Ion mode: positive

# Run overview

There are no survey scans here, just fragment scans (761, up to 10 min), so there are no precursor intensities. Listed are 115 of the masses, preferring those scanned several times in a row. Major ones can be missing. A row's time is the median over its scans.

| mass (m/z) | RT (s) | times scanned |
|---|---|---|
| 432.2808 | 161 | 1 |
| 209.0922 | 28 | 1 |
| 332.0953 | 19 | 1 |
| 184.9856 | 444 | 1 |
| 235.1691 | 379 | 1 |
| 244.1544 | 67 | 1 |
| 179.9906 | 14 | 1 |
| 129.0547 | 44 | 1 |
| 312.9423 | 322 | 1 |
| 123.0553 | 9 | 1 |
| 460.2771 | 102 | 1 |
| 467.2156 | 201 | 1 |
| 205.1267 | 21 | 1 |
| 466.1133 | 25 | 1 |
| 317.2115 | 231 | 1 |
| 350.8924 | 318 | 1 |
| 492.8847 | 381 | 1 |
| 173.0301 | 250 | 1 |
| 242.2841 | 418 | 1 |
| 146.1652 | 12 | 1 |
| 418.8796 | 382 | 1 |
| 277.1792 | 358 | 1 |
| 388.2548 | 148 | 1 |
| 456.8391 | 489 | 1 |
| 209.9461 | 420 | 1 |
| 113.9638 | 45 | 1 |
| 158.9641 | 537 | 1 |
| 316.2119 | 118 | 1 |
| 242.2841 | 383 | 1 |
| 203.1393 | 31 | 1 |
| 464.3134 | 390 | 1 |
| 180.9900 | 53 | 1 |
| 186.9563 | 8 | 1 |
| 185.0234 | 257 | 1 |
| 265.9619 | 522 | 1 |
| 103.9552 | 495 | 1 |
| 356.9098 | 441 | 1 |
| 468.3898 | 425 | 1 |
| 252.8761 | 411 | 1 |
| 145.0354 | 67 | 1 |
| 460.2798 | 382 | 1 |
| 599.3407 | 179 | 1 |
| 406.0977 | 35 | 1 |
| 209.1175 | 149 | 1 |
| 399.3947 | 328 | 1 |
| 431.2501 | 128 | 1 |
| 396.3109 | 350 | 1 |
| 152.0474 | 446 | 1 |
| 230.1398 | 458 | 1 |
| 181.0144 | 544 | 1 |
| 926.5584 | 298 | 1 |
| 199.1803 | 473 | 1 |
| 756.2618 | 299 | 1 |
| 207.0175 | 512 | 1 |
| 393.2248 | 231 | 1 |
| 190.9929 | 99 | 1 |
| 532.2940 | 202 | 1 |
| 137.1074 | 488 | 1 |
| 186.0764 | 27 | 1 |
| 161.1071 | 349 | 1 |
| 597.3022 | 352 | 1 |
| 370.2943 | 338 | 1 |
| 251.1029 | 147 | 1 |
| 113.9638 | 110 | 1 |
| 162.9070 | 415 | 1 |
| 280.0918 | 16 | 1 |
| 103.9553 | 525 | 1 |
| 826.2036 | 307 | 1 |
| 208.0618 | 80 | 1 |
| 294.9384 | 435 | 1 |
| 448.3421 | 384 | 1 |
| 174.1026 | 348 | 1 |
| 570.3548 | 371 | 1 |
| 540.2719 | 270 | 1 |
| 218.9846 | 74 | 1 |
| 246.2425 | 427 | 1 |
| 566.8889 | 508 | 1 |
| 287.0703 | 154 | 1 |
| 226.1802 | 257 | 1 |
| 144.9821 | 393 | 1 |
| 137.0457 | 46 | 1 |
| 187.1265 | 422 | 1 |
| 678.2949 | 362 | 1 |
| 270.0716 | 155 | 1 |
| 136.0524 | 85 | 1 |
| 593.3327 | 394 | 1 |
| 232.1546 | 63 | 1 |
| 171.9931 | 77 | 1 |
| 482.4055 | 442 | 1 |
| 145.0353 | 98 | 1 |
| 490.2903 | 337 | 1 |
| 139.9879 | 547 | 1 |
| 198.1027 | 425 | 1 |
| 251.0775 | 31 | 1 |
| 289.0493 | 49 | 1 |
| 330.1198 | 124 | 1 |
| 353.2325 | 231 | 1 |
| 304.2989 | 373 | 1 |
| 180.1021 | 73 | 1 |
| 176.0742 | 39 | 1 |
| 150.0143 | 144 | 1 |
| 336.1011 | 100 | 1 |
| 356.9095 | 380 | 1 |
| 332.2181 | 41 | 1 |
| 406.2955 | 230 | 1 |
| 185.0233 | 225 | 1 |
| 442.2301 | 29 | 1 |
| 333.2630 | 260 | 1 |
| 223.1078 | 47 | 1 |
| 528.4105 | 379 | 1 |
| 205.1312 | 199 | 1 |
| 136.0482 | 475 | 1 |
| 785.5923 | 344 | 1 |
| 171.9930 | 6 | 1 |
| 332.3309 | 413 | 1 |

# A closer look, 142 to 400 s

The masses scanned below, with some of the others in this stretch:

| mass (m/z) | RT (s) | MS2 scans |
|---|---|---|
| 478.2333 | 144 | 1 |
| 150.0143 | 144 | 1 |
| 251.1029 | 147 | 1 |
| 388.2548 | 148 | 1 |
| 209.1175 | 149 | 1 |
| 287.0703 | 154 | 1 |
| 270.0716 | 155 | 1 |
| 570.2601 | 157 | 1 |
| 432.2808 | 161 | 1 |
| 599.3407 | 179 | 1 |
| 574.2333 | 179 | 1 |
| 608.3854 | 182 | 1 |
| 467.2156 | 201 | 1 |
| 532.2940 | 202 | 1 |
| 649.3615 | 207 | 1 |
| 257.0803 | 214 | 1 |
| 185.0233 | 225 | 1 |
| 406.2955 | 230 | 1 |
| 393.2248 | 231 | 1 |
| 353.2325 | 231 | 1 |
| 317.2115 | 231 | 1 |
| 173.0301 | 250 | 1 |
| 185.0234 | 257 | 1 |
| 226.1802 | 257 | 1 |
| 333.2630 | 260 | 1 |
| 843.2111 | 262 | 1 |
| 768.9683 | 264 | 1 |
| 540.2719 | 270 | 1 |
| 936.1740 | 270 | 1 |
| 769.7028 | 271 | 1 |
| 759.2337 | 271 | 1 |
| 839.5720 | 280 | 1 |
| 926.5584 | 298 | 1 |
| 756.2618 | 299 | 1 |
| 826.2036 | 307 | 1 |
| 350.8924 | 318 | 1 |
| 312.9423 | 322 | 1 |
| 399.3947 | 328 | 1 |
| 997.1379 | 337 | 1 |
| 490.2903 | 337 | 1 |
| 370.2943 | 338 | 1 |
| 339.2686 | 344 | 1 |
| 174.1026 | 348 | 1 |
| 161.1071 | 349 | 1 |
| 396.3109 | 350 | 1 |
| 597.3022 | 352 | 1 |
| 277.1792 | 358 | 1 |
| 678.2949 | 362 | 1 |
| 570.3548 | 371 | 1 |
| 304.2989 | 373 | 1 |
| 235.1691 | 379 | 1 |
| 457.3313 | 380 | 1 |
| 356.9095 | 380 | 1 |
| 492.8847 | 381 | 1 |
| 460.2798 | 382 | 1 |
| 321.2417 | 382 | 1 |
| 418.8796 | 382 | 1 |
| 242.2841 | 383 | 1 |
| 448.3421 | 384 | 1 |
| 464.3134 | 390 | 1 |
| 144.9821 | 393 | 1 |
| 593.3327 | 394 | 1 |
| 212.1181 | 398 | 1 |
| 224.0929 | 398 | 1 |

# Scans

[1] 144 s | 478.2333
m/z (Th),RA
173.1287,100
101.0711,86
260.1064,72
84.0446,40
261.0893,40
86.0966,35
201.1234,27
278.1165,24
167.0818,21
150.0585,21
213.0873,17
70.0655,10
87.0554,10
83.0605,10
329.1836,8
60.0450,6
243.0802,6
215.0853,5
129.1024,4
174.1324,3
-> C19H36N5O7S+; most likely C19H35N5O7S as [M+H]+. No structure assigned. Estimated probability 0.99.
Peak assignments:
  m/z 278.1165 C10H20N3O4S+
  m/z 213.0873 C9H13N2O4+
  m/z 201.1234 C9H17N2O3+
  m/z 173.1287 C8H17N2O2+
  m/z 167.0818 C8H11N2O2+
  m/z 150.0585 C5H12NO2S+
  m/z 101.0711 C4H9N2O+
  m/z 87.0554 C3H7N2O+
  m/z 86.0966 C5H12N+
  m/z 84.0446 C4H6NO+
  m/z 83.0605 C4H7N2+
  m/z 70.0655 C4H8N+
  m/z 60.0450 C2H6NO+
Possible structures for C19H35N5O7S [M+H]+ (probability):
  CSCCC(NC(=O)C(CCC(N)=O)NC(=O)C(CC(C)C)NC(=O)C(N)CO)C(=O)O (in silico) (8%)
  CCC(C)C(NC(=O)C(N)CO)C(=O)NC(CCC(N)=O)C(=O)NC(CCSC)C(=O)O (in silico) (6%)
  something else (86%)

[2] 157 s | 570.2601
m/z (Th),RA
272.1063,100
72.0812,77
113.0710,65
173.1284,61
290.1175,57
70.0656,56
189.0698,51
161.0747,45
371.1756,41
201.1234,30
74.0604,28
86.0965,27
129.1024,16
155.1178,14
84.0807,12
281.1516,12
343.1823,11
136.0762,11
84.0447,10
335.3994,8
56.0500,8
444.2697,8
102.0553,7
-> C25H40N5O8S+; most likely C25H39N5O8S as [M+H]+. No structure assigned. Estimated probability 0.98. Class: Carboxylic acids and derivatives.
Peak assignments:
  m/z 444.2697 C21H38N3O7+ loss of C4H2N2OS
  m/z 343.1823 C11H27N4O8+
  m/z 201.1234 C9H17N2O3+
  m/z 173.1284 C8H17N2O2+
  m/z 161.0747 C6H13N2OS+
  m/z 155.1178 C8H15N2O+
  m/z 136.0762 C8H10NO+
  m/z 129.1024 C6H13N2O+
  m/z 113.0710 C5H9N2O+
  m/z 102.0553 C4H8NO2+
  m/z 86.0965 C5H12N+
  m/z 84.0807 C5H10N+
  m/z 84.0447 C4H6NO+
  m/z 74.0604 C3H8NO+
  m/z 72.0812 C4H10N+
  m/z 70.0656 C4H8N+
  m/z 56.0500 C3H6N+
Possible structures for C25H39N5O8S [M+H]+ (probability):
  CSCCC(NC(=O)CN)C(=O)NC(C(=O)NC(C(=O)NC(Cc1ccc(O)cc1)C(=O)O)C(C)C)C(C)O (in silico) (19%)
  something else (81%)

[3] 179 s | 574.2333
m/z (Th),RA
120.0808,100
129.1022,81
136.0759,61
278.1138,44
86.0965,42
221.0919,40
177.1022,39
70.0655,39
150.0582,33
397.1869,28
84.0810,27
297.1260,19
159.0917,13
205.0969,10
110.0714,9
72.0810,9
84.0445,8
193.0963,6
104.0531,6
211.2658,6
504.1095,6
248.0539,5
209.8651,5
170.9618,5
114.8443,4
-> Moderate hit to MET-enkephalin, O=C(CNC(=O)C(N)Cc1ccc(O)cc1)NCC(=O)NC(Cc1ccccc1)C(=O)NC(CCSC)C(=O)O; C27H35N5O7S as [M+H]+. The formula is firmer than the structure.
Peak assignments:
  m/z 397.1869 C21H25N4O4+ loss of C6H11NO3S
  m/z 278.1138 C13H16N3O4+
  m/z 221.0919 C11H13N2O3+
  m/z 205.0969 C11H13N2O2+
  m/z 177.1022 C10H13N2O+
  m/z 159.0917 C10H11N2+
  m/z 150.0582 C5H12NO2S+
  m/z 136.0759 C8H10NO+
  m/z 120.0808 C8H10N+
  m/z 104.0531 C4H10NS+

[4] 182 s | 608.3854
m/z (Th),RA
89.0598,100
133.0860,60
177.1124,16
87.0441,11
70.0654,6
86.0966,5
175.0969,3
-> The ion is C26H58NO14+. Estimated probability 0.99.
Peak assignments:
  m/z 177.1124 C8H17O4+
  m/z 133.0860 C6H13O3+
  m/z 89.0598 C4H9O2+
  m/z 87.0441 C4H7O2+

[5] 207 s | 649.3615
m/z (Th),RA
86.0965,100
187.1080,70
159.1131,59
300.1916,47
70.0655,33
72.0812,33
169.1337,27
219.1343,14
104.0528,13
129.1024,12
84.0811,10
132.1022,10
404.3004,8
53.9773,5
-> Small ions: 169.1337 C9H17N2O+, 159.1131 C7H15N2O2+, 132.1022 C6H14NO2+, 129.1024 C6H13N2O+, 86.0965 C5H12N+, 84.0811 C5H10N+, 72.0812 C4H10N+, 70.0655 C4H8N+. Possible markers: 86.0965 (leucine or isoleucine immonium), 70.0655 (proline immonium). No confident formula. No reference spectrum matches.

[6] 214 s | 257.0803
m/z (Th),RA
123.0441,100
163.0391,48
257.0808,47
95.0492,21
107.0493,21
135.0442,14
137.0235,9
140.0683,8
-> Dihydrodaidzein, C15H12O4, [M+H]+, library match (level 2). SMILES O=C1c2ccc(O)cc2OCC1c1ccc(O)cc1 A positional isomer or stereoisomer could give the same spectrum.
Peak assignments:
  m/z 257.0808 C15H13O4+ precursor
  m/z 163.0391 C9H7O3+ loss of C6H6O
  m/z 137.0235 C7H5O3+ loss of C8H8O
  m/z 135.0442 C8H7O2+ loss of C7H6O2
  m/z 123.0441 C7H7O2+ loss of C8H6O2
  m/z 107.0493 C7H7O+ loss of C8H6O3
  m/z 95.0492 C6H7O+ loss of C9H6O3

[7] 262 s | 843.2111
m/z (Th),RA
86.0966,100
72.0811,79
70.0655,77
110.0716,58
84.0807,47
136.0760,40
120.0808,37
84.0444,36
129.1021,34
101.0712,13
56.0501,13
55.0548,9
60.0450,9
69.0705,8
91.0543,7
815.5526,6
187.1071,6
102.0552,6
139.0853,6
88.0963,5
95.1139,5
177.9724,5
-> Small ions: 136.0760 C8H10NO+, 129.1021 C6H13N2O+, 120.0808 C8H10N+, 110.0716 C5H8N3+, 102.0552 C4H8NO2+, 101.0712 C4H9N2O+, 91.0543 C7H7+, 86.0966 C5H12N+, 84.0807 C5H10N+, 84.0444 C4H6NO+, 72.0811 C4H10N+, 70.0655 C4H8N+, 69.0705 C5H9+, 60.0450 C2H6NO+, 56.0501 C3H6N+, 55.0548 C4H7+. Possible markers: 136.0760 (tyrosine immonium), 120.0808 (phenylalanine immonium), 110.0716 (histidine immonium). No confident formula. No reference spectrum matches.

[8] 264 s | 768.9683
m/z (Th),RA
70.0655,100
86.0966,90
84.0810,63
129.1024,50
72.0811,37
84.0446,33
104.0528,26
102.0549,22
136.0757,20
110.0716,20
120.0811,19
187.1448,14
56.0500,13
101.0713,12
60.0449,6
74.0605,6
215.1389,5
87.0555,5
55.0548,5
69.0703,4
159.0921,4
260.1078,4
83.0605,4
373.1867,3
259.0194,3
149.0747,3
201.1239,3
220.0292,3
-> Small ions: 136.0757 C8H10NO+, 129.1024 C6H13N2O+, 120.0811 C8H10N+, 110.0716 C5H8N3+, 102.0549 C4H8NO2+, 101.0713 C4H9N2O+, 87.0555 C3H7N2O+, 86.0966 C5H12N+, 84.0810 C5H10N+, 84.0446 C4H6NO+, 74.0605 C3H8NO+, 72.0811 C4H10N+, 70.0655 C4H8N+, 60.0449 C2H6NO+, 56.0500 C3H6N+. Possible markers: 136.0757 (tyrosine immonium), 120.0811 (phenylalanine immonium), 110.0716 (histidine immonium). No confident formula. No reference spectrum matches.

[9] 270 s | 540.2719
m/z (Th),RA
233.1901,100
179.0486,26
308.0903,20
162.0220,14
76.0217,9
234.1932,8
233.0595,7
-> C26H42N3O7S+; most likely C26H41N3O7S as [M+H]+. No structure assigned. Estimated probability 0.70. Class: Carboxylic acids and derivatives.
Peak assignments:
  m/z 308.0903 C10H18N3O6S+
  m/z 233.1901 C16H25O+
  m/z 162.0220 C5H8NO3S+
  m/z 76.0217 C2H6NS+

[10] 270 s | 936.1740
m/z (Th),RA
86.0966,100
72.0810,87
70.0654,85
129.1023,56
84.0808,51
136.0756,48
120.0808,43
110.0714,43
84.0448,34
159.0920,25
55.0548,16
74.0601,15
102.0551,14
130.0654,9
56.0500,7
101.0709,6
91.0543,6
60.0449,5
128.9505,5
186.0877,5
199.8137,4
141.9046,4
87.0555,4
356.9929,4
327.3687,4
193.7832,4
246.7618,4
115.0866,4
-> Small ions: 159.0920 C10H11N2+, 136.0756 C8H10NO+, 130.0654 C9H8N+, 129.1023 C6H13N2O+, 120.0808 C8H10N+, 110.0714 C5H8N3+, 102.0551 C4H8NO2+, 101.0709 C4H9N2O+, 91.0543 C7H7+, 86.0966 C5H12N+, 84.0808 C5H10N+, 84.0448 C4H6NO+, 74.0601 C3H8NO+, 72.0810 C4H10N+, 70.0654 C4H8N+, 60.0449 C2H6NO+, 56.0500 C3H6N+, 55.0548 C4H7+. Possible markers: 159.0920 (tryptophan immonium), 136.0756 (tyrosine immonium), 120.0808 (phenylalanine immonium). No confident formula. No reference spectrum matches.

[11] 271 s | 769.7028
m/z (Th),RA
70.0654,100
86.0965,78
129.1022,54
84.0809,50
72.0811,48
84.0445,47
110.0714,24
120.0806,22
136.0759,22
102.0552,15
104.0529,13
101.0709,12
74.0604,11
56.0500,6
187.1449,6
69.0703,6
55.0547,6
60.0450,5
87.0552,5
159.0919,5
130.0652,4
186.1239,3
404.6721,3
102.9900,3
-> Small ions: 136.0759 C8H10NO+, 129.1022 C6H13N2O+, 120.0806 C8H10N+, 110.0714 C5H8N3+, 102.0552 C4H8NO2+, 101.0709 C4H9N2O+, 86.0965 C5H12N+, 84.0809 C5H10N+, 84.0445 C4H6NO+, 74.0604 C3H8NO+, 72.0811 C4H10N+, 70.0654 C4H8N+, 69.0703 C5H9+, 60.0450 C2H6NO+, 56.0500 C3H6N+, 55.0547 C4H7+. Possible markers: 136.0759 (tyrosine immonium), 120.0806 (phenylalanine immonium), 110.0714 (histidine immonium). No confident formula. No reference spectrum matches.

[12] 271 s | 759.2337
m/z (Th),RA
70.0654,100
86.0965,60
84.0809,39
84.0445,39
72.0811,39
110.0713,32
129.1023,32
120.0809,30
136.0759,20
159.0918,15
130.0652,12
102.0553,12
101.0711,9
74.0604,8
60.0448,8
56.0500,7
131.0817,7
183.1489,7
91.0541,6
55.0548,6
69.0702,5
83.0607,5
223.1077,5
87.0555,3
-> Small ions: 159.0918 C10H11N2+, 136.0759 C8H10NO+, 131.0817 C5H11N2O2+, 130.0652 C9H8N+, 129.1023 C6H13N2O+, 120.0809 C8H10N+, 110.0713 C5H8N3+, 102.0553 C4H8NO2+, 101.0711 C4H9N2O+, 91.0541 C7H7+, 86.0965 C5H12N+, 84.0809 C5H10N+, 84.0445 C4H6NO+, 83.0607 C4H7N2+, 74.0604 C3H8NO+, 72.0811 C4H10N+, 70.0654 C4H8N+, 69.0702 C5H9+, 60.0448 C2H6NO+, 56.0500 C3H6N+, 55.0548 C4H7+. Possible markers: 136.0759 (tyrosine immonium), 120.0809 (phenylalanine immonium), 110.0713 (histidine immonium). Ranked ion formulas (unconfirmed): C27H44N4O19P+ 0.39. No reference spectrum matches.

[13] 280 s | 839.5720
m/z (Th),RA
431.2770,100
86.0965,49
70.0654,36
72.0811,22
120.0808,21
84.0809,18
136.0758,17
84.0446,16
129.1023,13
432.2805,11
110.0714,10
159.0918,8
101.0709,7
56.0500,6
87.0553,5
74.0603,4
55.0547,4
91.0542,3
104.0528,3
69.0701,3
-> Small ions: 159.0918 C10H11N2+, 136.0758 C8H10NO+, 129.1023 C6H13N2O+, 120.0808 C8H10N+, 110.0714 C5H8N3+, 101.0709 C4H9N2O+, 87.0553 C3H7N2O+, 86.0965 C5H12N+, 84.0809 C5H10N+, 84.0446 C4H6NO+, 72.0811 C4H10N+, 70.0654 C4H8N+, 56.0500 C3H6N+. Possible markers: 136.0758 (tyrosine immonium), 120.0808 (phenylalanine immonium), 86.0965 (leucine or isoleucine immonium). No confident formula. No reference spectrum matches.

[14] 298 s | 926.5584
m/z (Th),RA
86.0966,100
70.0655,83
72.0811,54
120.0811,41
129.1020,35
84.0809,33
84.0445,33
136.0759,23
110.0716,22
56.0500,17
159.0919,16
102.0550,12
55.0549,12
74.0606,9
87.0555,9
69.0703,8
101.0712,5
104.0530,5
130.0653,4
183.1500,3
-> Small ions: 159.0919 C10H11N2+, 136.0759 C8H10NO+, 129.1020 C6H13N2O+, 120.0811 C8H10N+, 110.0716 C5H8N3+, 102.0550 C4H8NO2+, 101.0712 C4H9N2O+, 87.0555 C3H7N2O+, 86.0966 C5H12N+, 84.0809 C5H10N+, 84.0445 C4H6NO+, 74.0606 C3H8NO+, 72.0811 C4H10N+, 70.0655 C4H8N+, 69.0703 C5H9+, 56.0500 C3H6N+, 55.0549 C4H7+. Possible markers: 159.0919 (tryptophan immonium), 136.0759 (tyrosine immonium), 120.0811 (phenylalanine immonium). No confident formula. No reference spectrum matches.

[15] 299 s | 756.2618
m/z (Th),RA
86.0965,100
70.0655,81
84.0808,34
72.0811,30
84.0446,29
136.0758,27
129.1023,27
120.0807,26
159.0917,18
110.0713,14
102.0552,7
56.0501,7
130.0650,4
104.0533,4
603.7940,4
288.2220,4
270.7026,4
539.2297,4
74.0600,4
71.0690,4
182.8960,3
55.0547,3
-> Small ions: 159.0917 C10H11N2+, 136.0758 C8H10NO+, 129.1023 C6H13N2O+, 120.0807 C8H10N+, 110.0713 C5H8N3+, 102.0552 C4H8NO2+, 86.0965 C5H12N+, 84.0808 C5H10N+, 84.0446 C4H6NO+, 72.0811 C4H10N+, 70.0655 C4H8N+, 56.0501 C3H6N+. Possible markers: 159.0917 (tryptophan immonium), 136.0758 (tyrosine immonium), 120.0807 (phenylalanine immonium). No confident formula. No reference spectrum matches.

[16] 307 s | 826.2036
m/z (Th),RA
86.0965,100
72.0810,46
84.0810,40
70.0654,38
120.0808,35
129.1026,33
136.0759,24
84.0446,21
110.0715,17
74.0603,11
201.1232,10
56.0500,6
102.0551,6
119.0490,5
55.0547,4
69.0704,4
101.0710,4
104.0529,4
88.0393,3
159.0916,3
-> Small ions: 136.0759 C8H10NO+, 129.1026 C6H13N2O+, 120.0808 C8H10N+, 110.0715 C5H8N3+, 102.0551 C4H8NO2+, 86.0965 C5H12N+, 84.0810 C5H10N+, 84.0446 C4H6NO+, 74.0603 C3H8NO+, 72.0810 C4H10N+, 70.0654 C4H8N+, 56.0500 C3H6N+. Possible markers: 136.0759 (tyrosine immonium), 120.0808 (phenylalanine immonium), 110.0715 (histidine immonium). No confident formula. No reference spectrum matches.

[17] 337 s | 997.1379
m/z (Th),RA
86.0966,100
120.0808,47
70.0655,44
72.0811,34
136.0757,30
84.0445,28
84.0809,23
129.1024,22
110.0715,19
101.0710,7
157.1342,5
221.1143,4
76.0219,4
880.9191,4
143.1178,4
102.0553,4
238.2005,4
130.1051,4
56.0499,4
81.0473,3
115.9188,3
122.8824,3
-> Small ions: 136.0757 C8H10NO+, 129.1024 C6H13N2O+, 120.0808 C8H10N+, 110.0715 C5H8N3+, 101.0710 C4H9N2O+, 86.0966 C5H12N+, 84.0809 C5H10N+, 84.0445 C4H6NO+, 72.0811 C4H10N+, 70.0655 C4H8N+. Possible markers: 136.0757 (tyrosine immonium), 120.0808 (phenylalanine immonium), 110.0715 (histidine immonium). No confident formula. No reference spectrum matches.

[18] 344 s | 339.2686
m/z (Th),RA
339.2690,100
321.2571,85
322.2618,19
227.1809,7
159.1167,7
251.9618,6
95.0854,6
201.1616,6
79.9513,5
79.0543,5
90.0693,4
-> Best ion formula, uncertain: C24H35O+. Estimated probability 0.59.
Peak assignments:
  m/z 339.2690 C24H35O+ precursor
  m/z 321.2571 C24H33+ loss of H2O
  m/z 159.1167 C12H15+ loss of C12H20O
  m/z 95.0854 C7H11+
  m/z 79.0543 C6H7+
Possible structures (probability):
  CC12CCC(O)CC1=CC(O)C1C2CCC2(C)C(C3=CCCC3)CCC12 as [M+H-H2O]+ (10%)
  C#CCC(C)C1CC=C2C3=C(CCC21C)C1(C)CCC(O)CC1CC3 as [M+H]+ (7%)
  C=CC(=CC)C1=CCC2C3CC=C4CC(O)CCC4(C)C3CCC12C as [M+H]+ (3%)
  something else (80%)

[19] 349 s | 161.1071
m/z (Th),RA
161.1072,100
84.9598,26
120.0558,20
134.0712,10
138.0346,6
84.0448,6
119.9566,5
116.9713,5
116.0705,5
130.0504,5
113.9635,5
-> Best ion formula, uncertain: C10H13N2+. A better scan would help confirm this.

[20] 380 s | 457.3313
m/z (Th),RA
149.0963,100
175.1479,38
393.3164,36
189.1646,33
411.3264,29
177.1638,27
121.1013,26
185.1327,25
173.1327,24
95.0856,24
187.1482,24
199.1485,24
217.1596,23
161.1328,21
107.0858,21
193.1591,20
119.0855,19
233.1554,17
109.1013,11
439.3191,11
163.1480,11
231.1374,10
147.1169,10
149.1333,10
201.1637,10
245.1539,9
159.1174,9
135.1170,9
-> C29H45O4+; most likely C29H44O4 as [M+H]+. No structure assigned. Estimated probability 0.85.
Peak assignments:
  m/z 411.3264 C28H43O2+ loss of CH2O2
  m/z 393.3164 C28H41O+ loss of CH2O2 + H2O
  m/z 245.1539 C16H21O2+
  m/z 231.1374 C15H19O2+
  m/z 217.1596 C15H21O+
  m/z 201.1637 C15H21+
  m/z 199.1485 C15H19+
  m/z 193.1591 C13H21O+
  m/z 189.1646 C14H21+
  m/z 187.1482 C14H19+
  m/z 185.1327 C14H17+
  m/z 177.1638 C13H21+
  m/z 175.1479 C13H19+
  m/z 173.1327 C13H17+
  m/z 163.1480 C12H19+
  m/z 161.1328 C12H17+
  m/z 159.1174 C12H15+
  m/z 149.1333 C11H17+
  m/z 149.0963 C10H13O+
  m/z 147.1169 C11H15+
  m/z 135.1170 C10H15+
  m/z 121.1013 C9H13+
  m/z 119.0855 C9H11+
  m/z 109.1013 C8H13+
  m/z 107.0858 C8H11+
  m/z 95.0856 C7H11+
Possible structures for C29H44O4 [M+H]+ (probability):
  30-Norhederagenin, C=C1CCC2(C(=O)O)CCC3(C)C(=CCC4C5(C)CCC(O)C(C)(CO)C5CCC43C)C2C1 (10%)
  CC(C)=CCCC1=C2C(CC3(C)C2CC(O)C2C4(C)CCC(O)C(C)C4CCC23C)OC1=O (4%)
  something else (86%)

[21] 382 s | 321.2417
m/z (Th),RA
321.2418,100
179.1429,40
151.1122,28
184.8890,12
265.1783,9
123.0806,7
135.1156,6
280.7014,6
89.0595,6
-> The ion is C20H33O3+. Estimated probability 0.99.
Peak assignments:
  m/z 321.2418 C20H33O3+ precursor
  m/z 179.1429 C12H19O+ loss of C8H14O2
  m/z 151.1122 C10H15O+ loss of C10H18O2
  m/z 123.0806 C8H11O+ loss of C12H22O2

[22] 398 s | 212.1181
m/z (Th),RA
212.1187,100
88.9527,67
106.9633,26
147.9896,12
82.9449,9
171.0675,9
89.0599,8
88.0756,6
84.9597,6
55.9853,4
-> Small ions: 89.0599 C4H9O2+. No confident formula. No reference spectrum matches.

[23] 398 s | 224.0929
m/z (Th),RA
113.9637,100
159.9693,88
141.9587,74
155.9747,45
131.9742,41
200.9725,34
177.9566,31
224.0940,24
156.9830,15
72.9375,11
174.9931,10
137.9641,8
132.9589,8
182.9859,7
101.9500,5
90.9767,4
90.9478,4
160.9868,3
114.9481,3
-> Likely inorganic or metal-containing ion. Estimated probability 0.80.

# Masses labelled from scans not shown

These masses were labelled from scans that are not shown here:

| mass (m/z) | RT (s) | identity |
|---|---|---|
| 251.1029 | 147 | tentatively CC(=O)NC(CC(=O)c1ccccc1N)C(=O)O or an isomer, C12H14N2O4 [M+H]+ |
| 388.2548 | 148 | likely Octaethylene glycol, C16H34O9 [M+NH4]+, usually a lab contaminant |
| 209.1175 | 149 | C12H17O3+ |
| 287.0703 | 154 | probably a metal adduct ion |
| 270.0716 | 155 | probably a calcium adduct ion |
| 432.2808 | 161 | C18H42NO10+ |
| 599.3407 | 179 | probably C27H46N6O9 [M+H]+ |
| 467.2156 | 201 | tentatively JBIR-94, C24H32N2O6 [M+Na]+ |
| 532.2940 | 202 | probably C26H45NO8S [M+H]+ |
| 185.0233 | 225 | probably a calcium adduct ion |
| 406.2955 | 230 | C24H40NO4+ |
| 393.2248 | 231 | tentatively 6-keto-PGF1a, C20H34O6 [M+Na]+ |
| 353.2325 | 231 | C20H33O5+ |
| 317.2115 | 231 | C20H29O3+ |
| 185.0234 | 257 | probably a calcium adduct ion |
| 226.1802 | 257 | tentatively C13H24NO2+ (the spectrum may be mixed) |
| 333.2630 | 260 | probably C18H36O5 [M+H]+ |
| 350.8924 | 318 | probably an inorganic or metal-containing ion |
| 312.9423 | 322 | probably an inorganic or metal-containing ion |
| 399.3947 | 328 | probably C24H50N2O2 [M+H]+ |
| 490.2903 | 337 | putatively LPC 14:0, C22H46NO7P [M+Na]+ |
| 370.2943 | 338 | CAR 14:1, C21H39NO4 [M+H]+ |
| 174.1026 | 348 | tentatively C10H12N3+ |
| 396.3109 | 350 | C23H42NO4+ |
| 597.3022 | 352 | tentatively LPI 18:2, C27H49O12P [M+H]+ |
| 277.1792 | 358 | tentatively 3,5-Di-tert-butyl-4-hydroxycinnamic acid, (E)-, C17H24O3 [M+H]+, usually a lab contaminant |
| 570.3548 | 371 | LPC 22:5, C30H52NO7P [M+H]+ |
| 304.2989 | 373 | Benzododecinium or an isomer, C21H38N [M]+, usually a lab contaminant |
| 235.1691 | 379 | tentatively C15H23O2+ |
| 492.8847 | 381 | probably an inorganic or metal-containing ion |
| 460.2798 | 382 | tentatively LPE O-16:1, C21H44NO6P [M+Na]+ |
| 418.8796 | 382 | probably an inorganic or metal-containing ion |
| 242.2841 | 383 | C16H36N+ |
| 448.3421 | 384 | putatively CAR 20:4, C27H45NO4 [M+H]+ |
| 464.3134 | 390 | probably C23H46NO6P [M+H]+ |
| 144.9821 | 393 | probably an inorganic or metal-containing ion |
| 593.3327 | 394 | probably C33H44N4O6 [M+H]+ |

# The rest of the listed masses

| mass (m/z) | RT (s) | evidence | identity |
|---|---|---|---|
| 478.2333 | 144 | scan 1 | probably C19H35N5O7S [M+H]+ |
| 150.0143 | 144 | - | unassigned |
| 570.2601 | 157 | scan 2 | probably C25H39N5O8S [M+H]+ |
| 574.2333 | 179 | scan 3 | tentatively MET-enkephalin or an isomer, C27H35N5O7S [M+H]+ |
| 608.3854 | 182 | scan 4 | C26H58NO14+ |
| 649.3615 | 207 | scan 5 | unassigned |
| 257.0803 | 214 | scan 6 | putatively Dihydrodaidzein, C15H12O4 [M+H]+ |
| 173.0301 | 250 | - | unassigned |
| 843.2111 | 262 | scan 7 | unassigned |
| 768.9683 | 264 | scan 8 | unassigned |
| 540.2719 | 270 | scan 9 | probably C26H41N3O7S [M+H]+ |
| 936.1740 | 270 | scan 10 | unassigned |
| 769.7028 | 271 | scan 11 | unassigned |
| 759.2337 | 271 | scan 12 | unassigned |
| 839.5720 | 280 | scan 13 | unassigned |
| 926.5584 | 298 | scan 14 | unassigned |
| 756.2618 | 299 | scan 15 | unassigned |
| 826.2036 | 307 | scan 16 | unassigned |
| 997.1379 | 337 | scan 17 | unassigned |
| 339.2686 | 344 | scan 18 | tentatively C24H35O+ |
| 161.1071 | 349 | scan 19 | tentatively C10H13N2+ |
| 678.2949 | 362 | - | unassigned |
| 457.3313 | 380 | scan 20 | probably C29H44O4 [M+H]+ |
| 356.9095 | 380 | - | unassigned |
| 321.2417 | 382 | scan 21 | C20H33O3+ |
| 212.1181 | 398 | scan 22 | unassigned |
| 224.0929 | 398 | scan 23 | probably an inorganic or metal-containing ion |